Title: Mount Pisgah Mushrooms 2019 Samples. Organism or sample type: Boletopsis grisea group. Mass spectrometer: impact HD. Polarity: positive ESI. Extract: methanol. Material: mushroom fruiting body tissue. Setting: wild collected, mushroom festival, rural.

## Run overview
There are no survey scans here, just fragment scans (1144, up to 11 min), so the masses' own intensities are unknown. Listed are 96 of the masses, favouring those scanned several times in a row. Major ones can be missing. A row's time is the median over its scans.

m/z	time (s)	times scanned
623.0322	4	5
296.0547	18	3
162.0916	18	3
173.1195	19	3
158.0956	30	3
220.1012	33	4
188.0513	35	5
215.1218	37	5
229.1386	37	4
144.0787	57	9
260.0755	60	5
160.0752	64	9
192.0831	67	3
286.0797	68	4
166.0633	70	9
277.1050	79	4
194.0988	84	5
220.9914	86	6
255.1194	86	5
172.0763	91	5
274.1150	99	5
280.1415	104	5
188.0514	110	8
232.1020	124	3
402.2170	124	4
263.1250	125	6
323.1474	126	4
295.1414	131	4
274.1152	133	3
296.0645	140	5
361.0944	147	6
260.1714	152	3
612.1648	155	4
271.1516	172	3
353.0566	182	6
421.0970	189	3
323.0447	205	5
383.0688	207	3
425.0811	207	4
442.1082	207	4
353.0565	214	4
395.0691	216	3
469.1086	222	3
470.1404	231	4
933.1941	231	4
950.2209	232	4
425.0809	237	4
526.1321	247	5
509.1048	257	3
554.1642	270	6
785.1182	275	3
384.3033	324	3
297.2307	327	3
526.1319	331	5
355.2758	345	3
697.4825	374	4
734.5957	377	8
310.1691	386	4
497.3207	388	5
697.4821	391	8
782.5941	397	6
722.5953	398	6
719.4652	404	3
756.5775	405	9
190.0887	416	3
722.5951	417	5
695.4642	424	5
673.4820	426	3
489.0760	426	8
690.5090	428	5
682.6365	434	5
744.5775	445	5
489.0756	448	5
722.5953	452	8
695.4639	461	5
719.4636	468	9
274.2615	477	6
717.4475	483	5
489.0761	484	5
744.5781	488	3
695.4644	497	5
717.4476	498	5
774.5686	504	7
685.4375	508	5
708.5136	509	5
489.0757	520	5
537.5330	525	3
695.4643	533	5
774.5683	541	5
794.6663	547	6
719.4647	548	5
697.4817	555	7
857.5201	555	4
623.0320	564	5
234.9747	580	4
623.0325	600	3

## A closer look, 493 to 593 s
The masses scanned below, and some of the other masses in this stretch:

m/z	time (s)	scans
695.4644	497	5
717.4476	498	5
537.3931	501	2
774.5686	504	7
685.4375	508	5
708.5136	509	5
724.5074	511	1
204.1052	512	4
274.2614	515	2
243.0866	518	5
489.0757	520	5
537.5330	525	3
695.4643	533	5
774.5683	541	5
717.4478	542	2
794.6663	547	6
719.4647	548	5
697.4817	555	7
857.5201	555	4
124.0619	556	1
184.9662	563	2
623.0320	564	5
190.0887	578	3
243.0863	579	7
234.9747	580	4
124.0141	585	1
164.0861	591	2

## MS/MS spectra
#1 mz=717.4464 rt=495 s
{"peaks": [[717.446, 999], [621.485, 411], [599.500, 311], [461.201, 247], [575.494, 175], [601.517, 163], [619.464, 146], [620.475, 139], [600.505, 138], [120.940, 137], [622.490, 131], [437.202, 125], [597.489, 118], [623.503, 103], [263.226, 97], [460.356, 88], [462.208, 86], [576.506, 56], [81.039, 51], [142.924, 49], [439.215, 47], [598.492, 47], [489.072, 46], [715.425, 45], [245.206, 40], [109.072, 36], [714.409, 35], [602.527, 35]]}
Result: Tentative composition C39H67NaO8P+. A better scan would help confirm this.

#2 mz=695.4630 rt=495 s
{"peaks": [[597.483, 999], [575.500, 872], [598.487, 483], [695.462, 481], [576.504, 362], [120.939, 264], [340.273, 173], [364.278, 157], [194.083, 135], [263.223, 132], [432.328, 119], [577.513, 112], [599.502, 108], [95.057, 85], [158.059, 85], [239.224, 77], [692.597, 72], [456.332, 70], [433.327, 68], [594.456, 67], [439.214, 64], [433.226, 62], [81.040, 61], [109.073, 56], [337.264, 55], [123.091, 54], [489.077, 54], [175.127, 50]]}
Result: Probably PA 34:2, C37H69O8P, as [M+Na]+. Estimated probability 0.90.
Assigned peaks: 263.223 = C14H31O4+; 340.273 = C22H37NaO+•; 433.327 = C25H46NaO4+; 575.500 = C35H68NaO4+; 597.483 = C37H66NaO4+ (loss of H3PO4); 599.502 = C37H68NaO4+ (loss of HO4P); 695.462 = precursor

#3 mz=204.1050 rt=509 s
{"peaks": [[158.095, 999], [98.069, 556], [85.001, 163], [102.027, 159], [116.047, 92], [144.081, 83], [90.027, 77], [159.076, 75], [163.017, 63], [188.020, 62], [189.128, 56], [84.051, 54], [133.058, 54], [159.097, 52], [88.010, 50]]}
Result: Not annotated.

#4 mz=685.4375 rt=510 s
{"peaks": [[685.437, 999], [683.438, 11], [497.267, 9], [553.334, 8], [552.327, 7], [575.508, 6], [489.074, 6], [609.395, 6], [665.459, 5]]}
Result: Tentative composition C42H63NaO4P+. This ion alone may not settle the call.

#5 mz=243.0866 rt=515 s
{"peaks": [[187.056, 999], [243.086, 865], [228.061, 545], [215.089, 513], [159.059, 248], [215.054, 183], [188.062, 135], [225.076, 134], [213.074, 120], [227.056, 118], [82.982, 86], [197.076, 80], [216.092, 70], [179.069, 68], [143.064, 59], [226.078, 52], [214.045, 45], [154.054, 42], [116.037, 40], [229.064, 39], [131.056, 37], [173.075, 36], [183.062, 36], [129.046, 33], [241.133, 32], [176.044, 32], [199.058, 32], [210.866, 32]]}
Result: Precursor loses H2O to 225.076, C2H4 to 215.054, CH2O to 213.074.

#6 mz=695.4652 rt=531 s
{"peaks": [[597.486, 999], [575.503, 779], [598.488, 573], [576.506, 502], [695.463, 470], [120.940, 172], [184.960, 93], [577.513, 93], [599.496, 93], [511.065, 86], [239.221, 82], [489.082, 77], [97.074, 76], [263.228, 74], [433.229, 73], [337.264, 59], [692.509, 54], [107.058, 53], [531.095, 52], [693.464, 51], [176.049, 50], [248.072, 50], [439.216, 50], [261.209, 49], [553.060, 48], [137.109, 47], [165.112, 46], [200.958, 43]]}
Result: Probably PA 34:2, C37H69O8P, as [M+Na]+. Estimated probability 0.87.
Assigned peaks: 165.112 = C7H17O4+; 575.503 = C35H68NaO4+; 597.486 = C37H66NaO4+ (loss of H3PO4); 695.463 = precursor

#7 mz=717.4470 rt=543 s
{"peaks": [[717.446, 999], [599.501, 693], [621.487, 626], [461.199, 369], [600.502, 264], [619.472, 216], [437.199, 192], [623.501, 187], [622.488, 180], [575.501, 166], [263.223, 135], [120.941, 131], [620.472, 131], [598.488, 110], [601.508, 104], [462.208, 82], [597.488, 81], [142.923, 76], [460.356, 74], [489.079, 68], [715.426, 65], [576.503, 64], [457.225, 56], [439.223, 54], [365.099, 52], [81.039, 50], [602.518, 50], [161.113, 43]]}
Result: Tentative composition C39H67NaO8P+.

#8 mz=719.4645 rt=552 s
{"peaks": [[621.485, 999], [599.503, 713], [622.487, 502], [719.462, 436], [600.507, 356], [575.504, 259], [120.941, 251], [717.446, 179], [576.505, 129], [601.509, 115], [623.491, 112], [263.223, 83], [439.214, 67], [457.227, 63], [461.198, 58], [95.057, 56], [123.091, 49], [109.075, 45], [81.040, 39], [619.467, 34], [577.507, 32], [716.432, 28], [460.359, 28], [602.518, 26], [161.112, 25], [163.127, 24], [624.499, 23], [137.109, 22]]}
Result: Tentative composition C39H69NaO8P+. Estimated probability 0.51.
Assigned peaks: 263.223 = C14H31O4+; 599.503 = C37H68NaO4+; 621.485 = C39H66NaO4+ (loss of H3PO4); 719.462 = precursor

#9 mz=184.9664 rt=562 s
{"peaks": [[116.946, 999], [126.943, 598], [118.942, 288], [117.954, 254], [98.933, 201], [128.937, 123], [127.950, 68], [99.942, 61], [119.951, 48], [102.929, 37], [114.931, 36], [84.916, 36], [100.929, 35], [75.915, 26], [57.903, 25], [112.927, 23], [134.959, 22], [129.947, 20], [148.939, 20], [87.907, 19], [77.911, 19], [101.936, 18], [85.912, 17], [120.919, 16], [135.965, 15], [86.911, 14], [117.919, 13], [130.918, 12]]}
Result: Reads as inorganic or metal-containing ion. Estimated probability 0.80.

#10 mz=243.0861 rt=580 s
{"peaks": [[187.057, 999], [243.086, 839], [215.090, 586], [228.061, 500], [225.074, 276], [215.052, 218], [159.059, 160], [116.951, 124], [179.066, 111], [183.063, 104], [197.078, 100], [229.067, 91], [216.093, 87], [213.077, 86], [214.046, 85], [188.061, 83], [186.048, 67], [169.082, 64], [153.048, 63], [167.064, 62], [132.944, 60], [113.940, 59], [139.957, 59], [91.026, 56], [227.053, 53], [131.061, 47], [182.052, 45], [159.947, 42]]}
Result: Precursor loses H2O to 225.074, CO to 215.090.

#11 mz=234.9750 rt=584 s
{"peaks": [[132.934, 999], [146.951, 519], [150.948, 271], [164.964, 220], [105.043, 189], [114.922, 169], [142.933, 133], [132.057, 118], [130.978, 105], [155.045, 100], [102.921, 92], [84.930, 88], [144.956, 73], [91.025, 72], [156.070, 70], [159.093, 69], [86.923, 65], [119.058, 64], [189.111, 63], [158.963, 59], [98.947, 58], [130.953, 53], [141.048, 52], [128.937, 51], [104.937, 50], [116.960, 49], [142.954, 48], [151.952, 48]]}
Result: Reads as inorganic or metal-containing ion. Estimated probability 0.80.

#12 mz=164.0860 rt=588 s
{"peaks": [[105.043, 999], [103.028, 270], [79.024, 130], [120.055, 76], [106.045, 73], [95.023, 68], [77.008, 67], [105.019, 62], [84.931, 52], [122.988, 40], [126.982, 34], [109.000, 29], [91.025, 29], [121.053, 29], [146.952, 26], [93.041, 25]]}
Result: Unassigned.

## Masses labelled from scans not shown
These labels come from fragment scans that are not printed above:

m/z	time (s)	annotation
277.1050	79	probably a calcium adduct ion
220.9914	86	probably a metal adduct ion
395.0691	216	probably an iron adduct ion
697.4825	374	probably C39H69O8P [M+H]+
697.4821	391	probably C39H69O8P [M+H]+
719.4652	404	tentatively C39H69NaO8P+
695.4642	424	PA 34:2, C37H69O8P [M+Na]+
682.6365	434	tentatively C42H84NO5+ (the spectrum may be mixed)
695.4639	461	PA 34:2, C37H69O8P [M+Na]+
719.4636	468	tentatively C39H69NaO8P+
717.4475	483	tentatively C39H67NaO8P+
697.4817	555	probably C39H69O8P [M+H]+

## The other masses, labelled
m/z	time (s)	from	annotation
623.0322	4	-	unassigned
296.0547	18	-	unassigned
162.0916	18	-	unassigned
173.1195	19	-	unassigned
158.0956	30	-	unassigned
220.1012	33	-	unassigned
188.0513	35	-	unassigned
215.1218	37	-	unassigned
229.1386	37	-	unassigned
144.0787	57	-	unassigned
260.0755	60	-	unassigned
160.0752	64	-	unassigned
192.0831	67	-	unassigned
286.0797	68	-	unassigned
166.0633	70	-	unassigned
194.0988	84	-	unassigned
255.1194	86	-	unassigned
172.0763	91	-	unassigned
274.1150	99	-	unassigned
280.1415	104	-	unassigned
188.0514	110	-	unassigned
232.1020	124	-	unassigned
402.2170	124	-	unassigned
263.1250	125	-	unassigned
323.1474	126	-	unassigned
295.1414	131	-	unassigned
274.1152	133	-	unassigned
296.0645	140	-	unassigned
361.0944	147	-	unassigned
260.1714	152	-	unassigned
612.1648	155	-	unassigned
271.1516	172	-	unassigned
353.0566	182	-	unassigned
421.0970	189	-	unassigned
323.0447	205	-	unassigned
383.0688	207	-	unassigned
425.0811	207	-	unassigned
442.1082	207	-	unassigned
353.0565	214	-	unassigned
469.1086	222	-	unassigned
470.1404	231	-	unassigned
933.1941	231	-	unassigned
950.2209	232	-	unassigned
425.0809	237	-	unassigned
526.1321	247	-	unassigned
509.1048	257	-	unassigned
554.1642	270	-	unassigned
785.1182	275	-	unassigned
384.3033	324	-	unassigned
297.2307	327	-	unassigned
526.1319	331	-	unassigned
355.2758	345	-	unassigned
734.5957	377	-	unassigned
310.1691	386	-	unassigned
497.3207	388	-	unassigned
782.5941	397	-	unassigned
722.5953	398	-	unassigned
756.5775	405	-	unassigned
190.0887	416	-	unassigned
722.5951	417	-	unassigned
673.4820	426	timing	probably [M+H]+ of the molecule that gives 695.4642 (PA 34:2)
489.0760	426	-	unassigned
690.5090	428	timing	probably [M+NH4]+ of the molecule that gives 695.4642 (PA 34:2)
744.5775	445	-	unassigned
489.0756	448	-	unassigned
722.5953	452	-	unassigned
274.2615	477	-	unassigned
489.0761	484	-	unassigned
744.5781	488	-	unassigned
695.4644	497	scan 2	likely PA 34:2, C37H69O8P [M+Na]+
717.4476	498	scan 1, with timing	tentatively C39H67NaO8P+, though it may just be [M+2Na-H]+ of the molecule that gives 695.4644 (likely PA 34:2)
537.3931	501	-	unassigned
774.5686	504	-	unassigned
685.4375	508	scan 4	tentatively C42H63NaO4P+
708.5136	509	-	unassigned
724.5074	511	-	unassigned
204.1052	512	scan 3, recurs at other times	unassigned (perhaps background, or a peak's tail)
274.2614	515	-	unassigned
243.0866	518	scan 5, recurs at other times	unassigned (perhaps background, or a peak's tail)
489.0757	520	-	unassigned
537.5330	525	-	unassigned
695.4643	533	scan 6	likely PA 34:2, C37H69O8P [M+Na]+
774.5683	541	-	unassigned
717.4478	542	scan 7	tentatively C39H67NaO8P+
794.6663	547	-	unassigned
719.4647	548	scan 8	tentatively C39H69NaO8P+
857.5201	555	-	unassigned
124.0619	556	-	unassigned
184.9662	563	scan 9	probably an inorganic or metal-containing ion
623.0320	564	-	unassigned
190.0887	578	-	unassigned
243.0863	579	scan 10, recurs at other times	unassigned (perhaps background, or a peak's tail)
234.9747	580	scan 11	probably an inorganic or metal-containing ion
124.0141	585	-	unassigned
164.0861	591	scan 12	unassigned
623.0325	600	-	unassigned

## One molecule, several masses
- At 424 s, 3 masses probably come from one molecule, PA 34:2 (C37H69O8P): 695.4642 [M+Na]+, 673.4820 [M+H]+ and 690.5090 [M+NH4]+.